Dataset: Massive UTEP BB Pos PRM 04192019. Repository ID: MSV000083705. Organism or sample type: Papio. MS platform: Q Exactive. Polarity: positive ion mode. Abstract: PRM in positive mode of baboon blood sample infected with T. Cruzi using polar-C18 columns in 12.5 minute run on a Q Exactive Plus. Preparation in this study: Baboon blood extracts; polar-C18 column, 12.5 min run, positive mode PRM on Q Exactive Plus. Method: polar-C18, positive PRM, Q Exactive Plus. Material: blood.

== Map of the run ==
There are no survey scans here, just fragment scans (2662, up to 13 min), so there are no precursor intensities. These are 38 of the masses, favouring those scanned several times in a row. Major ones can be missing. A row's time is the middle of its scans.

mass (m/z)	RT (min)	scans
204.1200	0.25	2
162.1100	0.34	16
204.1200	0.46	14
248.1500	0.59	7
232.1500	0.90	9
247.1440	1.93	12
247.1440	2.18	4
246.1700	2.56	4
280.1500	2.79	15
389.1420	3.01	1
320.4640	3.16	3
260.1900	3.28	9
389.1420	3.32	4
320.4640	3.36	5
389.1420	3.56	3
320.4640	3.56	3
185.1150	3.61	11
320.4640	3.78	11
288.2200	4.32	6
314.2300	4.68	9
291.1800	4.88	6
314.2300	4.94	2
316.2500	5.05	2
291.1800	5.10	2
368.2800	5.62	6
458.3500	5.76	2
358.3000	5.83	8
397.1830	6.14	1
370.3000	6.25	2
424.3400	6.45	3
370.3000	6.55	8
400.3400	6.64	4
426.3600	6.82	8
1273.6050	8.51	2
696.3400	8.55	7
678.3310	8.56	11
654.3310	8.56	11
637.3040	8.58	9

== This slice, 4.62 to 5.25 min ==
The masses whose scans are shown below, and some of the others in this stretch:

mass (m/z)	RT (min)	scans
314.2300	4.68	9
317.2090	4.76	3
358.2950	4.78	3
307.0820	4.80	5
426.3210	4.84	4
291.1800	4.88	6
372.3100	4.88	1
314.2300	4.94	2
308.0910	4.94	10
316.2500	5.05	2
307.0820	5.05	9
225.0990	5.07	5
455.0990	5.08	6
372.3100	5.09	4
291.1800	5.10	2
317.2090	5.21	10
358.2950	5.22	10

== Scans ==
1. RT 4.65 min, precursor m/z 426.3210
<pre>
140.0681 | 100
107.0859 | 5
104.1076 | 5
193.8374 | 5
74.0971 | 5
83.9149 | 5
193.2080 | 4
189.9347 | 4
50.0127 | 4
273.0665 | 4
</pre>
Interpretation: Ion formula probably C24H44NO5+. This scan alone may not settle the call. Some main peaks are unassigned, so the spectrum may be mixed.

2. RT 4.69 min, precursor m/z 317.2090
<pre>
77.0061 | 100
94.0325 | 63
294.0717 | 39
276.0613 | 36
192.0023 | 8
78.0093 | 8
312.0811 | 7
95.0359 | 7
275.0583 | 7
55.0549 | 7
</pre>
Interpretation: Ion formula probably C20H29O3+. Some main peaks are unassigned, so the spectrum may be mixed.

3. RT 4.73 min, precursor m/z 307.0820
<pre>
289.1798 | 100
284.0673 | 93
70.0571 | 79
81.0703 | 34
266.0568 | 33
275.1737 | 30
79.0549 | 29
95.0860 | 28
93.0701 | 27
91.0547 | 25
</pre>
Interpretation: Ion formula probably C16H11N4O3+. The call may need more than this one scan.

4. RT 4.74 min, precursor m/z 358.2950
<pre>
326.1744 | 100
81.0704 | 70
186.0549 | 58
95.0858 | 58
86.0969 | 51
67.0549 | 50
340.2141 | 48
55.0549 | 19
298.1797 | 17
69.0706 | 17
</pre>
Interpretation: Ion formula probably C20H40NO4+. This scan alone may not settle the call. Estimated probability 0.85.
Fragment ions: 95.0858 C7H11+; 81.0704 C6H9+; 69.0706 C5H9+; 67.0549 C5H7+; 55.0549 C4H7+

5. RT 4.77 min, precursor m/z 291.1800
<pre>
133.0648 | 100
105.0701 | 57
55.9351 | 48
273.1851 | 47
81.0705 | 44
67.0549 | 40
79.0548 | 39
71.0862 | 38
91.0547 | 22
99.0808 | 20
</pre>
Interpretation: Likely formula C14H26O6 ([M+H]+, ion C14H27O6+). This scan alone may not settle the call. Estimated probability 0.90.
Fragment ions: 133.0648 C9H9O+; 105.0701 C8H9+; 99.0808 C6H11O+ (C8H16O5 lost); 91.0547 C7H7+; 81.0705 C6H9+; 79.0548 C6H7+; 71.0862 C5H11+; 67.0549 C5H7+
Chance of each structure for C14H26O6 [M+H]+: 38% 6-[2-(2-butoxyethoxy)ethoxy]-6-oxohexanoic acid, CCCCOCCOCCOC(=O)CCCCC(=O)O; 62% none of these

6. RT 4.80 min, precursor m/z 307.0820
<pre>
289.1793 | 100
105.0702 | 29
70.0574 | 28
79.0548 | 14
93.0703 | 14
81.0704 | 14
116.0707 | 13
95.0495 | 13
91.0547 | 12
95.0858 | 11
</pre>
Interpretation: Ion formula probably C15H15O7+. The call may need more than this one scan.

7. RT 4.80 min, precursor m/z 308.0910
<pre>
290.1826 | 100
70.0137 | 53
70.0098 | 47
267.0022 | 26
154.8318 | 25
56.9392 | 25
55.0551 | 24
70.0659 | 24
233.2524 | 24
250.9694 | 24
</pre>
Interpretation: By mass alone: 70.0659 C4H8N+, 55.0551 C4H7+. Possible markers: 70.0659 (proline immonium).

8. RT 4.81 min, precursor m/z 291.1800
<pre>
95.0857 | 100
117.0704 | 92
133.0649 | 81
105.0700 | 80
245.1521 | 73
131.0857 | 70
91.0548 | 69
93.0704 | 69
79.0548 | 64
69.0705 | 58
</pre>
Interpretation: Likely formula C14H26O6 ([M+H]+, ion C14H27O6+). This scan alone may not settle the call. Estimated probability 0.92.
Fragment ions: 133.0649 C9H9O+; 131.0857 C10H11+; 117.0704 C9H9+; 105.0700 C8H9+; 95.0857 C7H11+ (C7H16O6 lost); 93.0704 C7H9+; 91.0548 C7H7+; 79.0548 C6H7+; 69.0705 C5H9+
Chance of each structure for C14H26O6 [M+H]+: 42% 6-[2-(2-butoxyethoxy)ethoxy]-6-oxohexanoic acid, CCCCOCCOCCOC(=O)CCCCC(=O)O; 58% none of these

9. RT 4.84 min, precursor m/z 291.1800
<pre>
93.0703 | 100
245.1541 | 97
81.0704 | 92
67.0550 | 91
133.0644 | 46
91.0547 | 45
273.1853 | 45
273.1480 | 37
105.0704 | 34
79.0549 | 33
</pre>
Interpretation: Likely formula C14H26O6 ([M+H]+, ion C14H27O6+). This scan alone may not settle the call. Estimated probability 0.92.
Fragment ions: 133.0644 C9H9O+; 105.0704 C8H9+; 93.0703 C7H9+; 91.0547 C7H7+; 81.0704 C6H9+; 79.0549 C6H7+; 67.0550 C5H7+
Chance of each structure for C14H26O6 [M+H]+: 42% 6-[2-(2-butoxyethoxy)ethoxy]-6-oxohexanoic acid, CCCCOCCOCCOC(=O)CCCCC(=O)O; 58% none of these

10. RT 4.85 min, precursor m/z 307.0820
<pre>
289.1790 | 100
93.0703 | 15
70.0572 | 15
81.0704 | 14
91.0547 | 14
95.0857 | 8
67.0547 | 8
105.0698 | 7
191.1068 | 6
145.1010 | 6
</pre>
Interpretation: Ion formula probably C15H15O7+. The call may need more than this one scan.

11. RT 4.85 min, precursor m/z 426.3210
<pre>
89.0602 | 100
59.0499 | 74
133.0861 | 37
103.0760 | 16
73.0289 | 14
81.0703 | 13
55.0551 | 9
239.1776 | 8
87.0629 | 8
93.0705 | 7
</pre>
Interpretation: Ion formula probably C24H44NO5+. Estimated probability 0.70.
Fragment ions: 103.0760 C5H11O2+; 93.0705 C7H9+; 81.0703 C6H9+; 73.0289 C3H5O2+; 59.0499 C3H7O+; 55.0551 C4H7+

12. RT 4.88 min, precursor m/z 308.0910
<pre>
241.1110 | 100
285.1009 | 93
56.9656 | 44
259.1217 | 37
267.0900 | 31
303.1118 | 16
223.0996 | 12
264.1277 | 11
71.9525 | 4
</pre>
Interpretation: Reads as metal adduct ion. Estimated probability 0.63.

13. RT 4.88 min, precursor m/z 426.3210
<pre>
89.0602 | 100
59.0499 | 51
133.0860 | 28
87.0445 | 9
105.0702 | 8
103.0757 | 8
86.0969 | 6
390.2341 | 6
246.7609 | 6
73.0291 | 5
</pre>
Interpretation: Ion formula probably C24H44NO5+. Estimated probability 0.70.
Fragment ions: 105.0702 C8H9+; 103.0757 C5H11O2+; 87.0445 C4H7O2+; 86.0969 C5H12N+; 73.0291 C3H5O2+; 59.0499 C3H7O+

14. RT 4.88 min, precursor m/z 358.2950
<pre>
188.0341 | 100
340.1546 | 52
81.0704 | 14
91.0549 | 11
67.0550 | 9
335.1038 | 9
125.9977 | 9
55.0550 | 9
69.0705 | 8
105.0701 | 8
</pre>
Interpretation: Ion formula probably C20H40NO4+. This scan alone may not settle the call.

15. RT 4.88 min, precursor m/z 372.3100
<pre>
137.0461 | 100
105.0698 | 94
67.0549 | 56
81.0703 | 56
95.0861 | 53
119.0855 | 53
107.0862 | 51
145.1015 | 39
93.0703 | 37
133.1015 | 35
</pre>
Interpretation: Ion formula probably C21H42NO4+. Estimated probability 0.79.
Fragment ions: 145.1015 C11H13+; 133.1015 C10H13+; 119.0855 C9H11+; 107.0862 C8H11+; 105.0698 C8H9+; 95.0861 C7H11+; 93.0703 C7H9+; 81.0703 C6H9+; 67.0549 C5H7+

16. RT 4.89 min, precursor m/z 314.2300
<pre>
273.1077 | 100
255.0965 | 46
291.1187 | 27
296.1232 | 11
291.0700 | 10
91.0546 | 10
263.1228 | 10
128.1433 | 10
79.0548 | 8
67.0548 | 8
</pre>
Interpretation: Ion formula probably C17H32NO4+. This scan alone may not settle the call. Some main peaks are unassigned, so the spectrum may be mixed.

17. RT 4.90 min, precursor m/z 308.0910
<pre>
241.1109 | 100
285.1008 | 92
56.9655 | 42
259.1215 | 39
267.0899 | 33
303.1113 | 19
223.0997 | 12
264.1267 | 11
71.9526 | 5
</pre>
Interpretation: Reads as metal adduct ion. Estimated probability 0.63.

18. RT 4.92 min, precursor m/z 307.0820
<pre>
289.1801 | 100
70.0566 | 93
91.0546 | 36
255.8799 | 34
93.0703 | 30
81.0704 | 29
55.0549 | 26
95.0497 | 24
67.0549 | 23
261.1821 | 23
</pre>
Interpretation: Ion formula probably C16H11N4O3+. The call may need more than this one scan.

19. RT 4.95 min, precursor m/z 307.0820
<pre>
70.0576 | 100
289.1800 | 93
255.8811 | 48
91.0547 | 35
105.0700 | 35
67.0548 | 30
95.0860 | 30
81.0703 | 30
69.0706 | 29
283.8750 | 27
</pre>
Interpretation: Ion formula probably C16H11N4O3+. The call may need more than this one scan.

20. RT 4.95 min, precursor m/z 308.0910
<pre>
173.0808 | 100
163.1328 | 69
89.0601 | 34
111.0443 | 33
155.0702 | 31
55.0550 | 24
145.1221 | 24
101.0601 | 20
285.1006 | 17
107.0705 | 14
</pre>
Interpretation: By mass alone: 107.0705 C4H11O3+, 89.0601 C4H9O2+, 55.0550 C4H7+. Possible markers: 89.0601 (polyethylene glycol unit). Candidate ion formulas, none certain: C10H18N3O6S+ 0.12.

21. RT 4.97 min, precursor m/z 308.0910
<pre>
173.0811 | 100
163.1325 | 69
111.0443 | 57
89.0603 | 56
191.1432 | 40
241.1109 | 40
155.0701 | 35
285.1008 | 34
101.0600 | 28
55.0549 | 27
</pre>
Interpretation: By mass alone: 89.0603 C4H9O2+, 55.0549 C4H7+. Possible markers: 89.0603 (polyethylene glycol unit).

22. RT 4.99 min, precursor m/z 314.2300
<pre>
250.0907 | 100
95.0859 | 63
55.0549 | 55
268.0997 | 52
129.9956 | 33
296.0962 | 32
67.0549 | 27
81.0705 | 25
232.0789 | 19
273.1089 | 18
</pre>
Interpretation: Ion formula probably C17H32NO4+. This scan alone may not settle the call.

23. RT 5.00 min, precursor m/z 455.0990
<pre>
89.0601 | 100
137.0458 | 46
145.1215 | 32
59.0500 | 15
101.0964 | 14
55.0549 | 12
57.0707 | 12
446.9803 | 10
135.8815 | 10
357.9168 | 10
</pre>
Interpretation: By mass alone: 89.0601 C4H9O2+, 59.0500 C3H7O+, 57.0707 C4H9+, 55.0549 C4H7+. Possible markers: 89.0601 (polyethylene glycol unit).

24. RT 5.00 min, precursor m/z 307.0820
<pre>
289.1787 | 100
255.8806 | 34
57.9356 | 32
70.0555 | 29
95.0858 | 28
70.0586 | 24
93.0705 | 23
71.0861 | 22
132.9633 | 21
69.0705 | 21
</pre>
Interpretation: By mass alone: 95.0858 C7H11+, 93.0705 C7H9+, 71.0861 C5H11+, 69.0705 C5H9+.

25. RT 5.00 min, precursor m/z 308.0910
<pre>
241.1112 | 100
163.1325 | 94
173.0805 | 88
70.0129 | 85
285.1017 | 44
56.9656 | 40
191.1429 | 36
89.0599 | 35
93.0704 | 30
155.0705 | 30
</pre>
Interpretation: By mass alone: 93.0704 C7H9+, 89.0599 C4H9O2+. Possible markers: 89.0599 (polyethylene glycol unit).

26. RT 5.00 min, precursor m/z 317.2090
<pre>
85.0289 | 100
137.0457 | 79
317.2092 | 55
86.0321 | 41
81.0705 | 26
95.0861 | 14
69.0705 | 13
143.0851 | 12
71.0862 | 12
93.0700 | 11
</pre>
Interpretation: Likely formula C20H28O3 ([M+H]+, ion C20H29O3+). Estimated probability 0.74.
Fragment ions: 317.2092 C20H29O3+ precursor; 143.0851 C11H11+ (C9H18O3 lost); 95.0861 C7H11+; 93.0700 C7H9+; 85.0289 C4H5O2+; 81.0705 C6H9+; 71.0862 C5H11+; 69.0705 C5H9+

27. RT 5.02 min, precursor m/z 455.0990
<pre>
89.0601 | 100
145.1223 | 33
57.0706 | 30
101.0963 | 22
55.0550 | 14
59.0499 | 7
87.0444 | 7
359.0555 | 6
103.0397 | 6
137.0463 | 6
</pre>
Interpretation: By mass alone: 89.0601 C4H9O2+, 87.0444 C4H7O2+, 59.0499 C3H7O+, 57.0706 C4H9+, 55.0550 C4H7+. Possible markers: 89.0601 (polyethylene glycol unit). Candidate ion formulas, none certain: C23H19O10+ 0.44.

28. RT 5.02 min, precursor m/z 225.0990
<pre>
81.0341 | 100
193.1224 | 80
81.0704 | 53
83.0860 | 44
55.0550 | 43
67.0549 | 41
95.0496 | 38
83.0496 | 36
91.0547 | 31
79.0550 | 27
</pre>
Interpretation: By mass alone: 91.0547 C7H7+, 83.0860 C6H11+, 81.0704 C6H9+, 79.0550 C6H7+, 67.0549 C5H7+, 55.0550 C4H7+. Possible markers: 91.0547 (benzyl or tropylium).

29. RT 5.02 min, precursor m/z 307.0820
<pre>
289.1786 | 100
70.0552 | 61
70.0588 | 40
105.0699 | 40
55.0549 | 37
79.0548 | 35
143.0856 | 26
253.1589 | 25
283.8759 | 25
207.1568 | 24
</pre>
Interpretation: By mass alone: 79.0548 C6H7+, 55.0549 C4H7+.

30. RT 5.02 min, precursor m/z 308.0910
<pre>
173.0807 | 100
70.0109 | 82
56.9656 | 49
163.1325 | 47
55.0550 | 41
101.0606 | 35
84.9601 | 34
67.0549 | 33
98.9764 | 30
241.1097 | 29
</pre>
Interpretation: By mass alone: 67.0549 C5H7+, 55.0550 C4H7+.

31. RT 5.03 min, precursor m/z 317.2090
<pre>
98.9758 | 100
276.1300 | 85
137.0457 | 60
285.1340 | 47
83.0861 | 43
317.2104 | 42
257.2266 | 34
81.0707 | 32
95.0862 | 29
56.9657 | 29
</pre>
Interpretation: Ion formula probably C20H29O3+. This scan alone may not settle the call.

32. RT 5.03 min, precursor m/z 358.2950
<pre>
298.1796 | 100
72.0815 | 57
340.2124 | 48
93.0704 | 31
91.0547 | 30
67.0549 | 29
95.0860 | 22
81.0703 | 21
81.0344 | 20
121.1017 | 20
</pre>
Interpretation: Ion formula probably C20H40NO4+. This scan alone may not settle the call. Estimated probability 0.86.
Fragment ions: 121.1017 C9H13+; 95.0860 C7H11+; 93.0704 C7H9+; 91.0547 C7H7+; 81.0703 C6H9+; 81.0344 C5H5O+; 72.0815 C4H10N+; 67.0549 C5H7+

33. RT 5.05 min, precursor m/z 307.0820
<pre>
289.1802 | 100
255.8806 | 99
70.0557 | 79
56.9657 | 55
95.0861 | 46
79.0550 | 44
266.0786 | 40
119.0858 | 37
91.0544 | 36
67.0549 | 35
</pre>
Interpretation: Ion formula probably C16H11N4O3+. The call may need more than this one scan.

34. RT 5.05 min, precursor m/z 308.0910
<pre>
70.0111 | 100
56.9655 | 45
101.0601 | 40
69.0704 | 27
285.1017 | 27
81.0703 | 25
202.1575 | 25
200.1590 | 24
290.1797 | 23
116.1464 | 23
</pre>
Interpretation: By mass alone: 81.0703 C6H9+, 69.0704 C5H9+.

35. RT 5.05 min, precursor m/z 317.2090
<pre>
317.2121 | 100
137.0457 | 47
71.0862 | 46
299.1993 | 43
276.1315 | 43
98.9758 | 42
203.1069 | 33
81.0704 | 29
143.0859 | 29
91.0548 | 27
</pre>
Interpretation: The ion is C20H29O3+. Estimated probability 1.00.
Fragment ions: 317.2121 C20H29O3+ precursor; 299.1993 C20H27O2+ (H2O lost); 203.1069 C13H15O2+ (C7H14O lost); 143.0859 C11H11+ (C9H18O3 lost); 91.0548 C7H7+; 81.0704 C6H9+; 71.0862 C5H11+

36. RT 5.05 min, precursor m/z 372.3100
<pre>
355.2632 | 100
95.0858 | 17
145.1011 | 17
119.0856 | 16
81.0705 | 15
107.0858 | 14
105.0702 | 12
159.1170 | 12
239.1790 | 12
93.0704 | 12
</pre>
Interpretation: The ion is C21H42NO4+. This scan alone may not settle the call. Estimated probability 0.97.
Fragment ions: 159.1170 C12H15+; 145.1011 C11H13+; 119.0856 C9H11+; 107.0858 C8H11+; 105.0702 C8H9+; 95.0858 C7H11+; 93.0704 C7H9+; 81.0705 C6H9+
Chance of each structure for C21H38O4 [M+NH4]+: 11% Rioprostil, CCCCC(C)(O)CC=CC1C(O)CC(=O)C1CCCCCCCO; 89% none of these

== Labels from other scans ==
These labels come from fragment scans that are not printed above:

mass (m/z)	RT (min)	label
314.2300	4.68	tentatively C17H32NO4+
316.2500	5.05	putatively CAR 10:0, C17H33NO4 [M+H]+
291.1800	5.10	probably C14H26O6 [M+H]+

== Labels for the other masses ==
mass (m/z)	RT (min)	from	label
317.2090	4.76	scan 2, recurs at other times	tentatively C20H29O3+ (the spectrum may be mixed) (perhaps background, or a peak's tail)
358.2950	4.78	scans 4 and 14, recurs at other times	tentatively C20H40NO4+ (perhaps background, or a peak's tail)
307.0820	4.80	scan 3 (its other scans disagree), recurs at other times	tentatively C16H11N4O3+ (perhaps background, or a peak's tail)
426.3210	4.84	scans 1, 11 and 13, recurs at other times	tentatively C24H44NO5+ (the spectrum may be mixed) (perhaps background, or a peak's tail)
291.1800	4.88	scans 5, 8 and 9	probably C14H26O6 [M+H]+
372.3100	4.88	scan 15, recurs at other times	tentatively C21H42NO4+ (perhaps background, or a peak's tail)
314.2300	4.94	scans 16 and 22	tentatively C17H32NO4+ (the spectrum may be mixed)
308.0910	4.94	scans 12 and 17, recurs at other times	probably a metal adduct ion (perhaps background, or a peak's tail)
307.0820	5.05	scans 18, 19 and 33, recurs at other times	tentatively C16H11N4O3+ (perhaps background, or a peak's tail)
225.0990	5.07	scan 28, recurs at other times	unassigned (perhaps background, or a peak's tail)
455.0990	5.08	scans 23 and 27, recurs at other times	unassigned (perhaps background, or a peak's tail)
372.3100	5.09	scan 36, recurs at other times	probably C21H42NO4+ (perhaps background, or a peak's tail)
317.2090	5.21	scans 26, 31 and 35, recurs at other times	probably C20H28O3 [M+H]+ (perhaps background, or a peak's tail)
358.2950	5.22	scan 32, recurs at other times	tentatively C20H40NO4+ (perhaps background, or a peak's tail)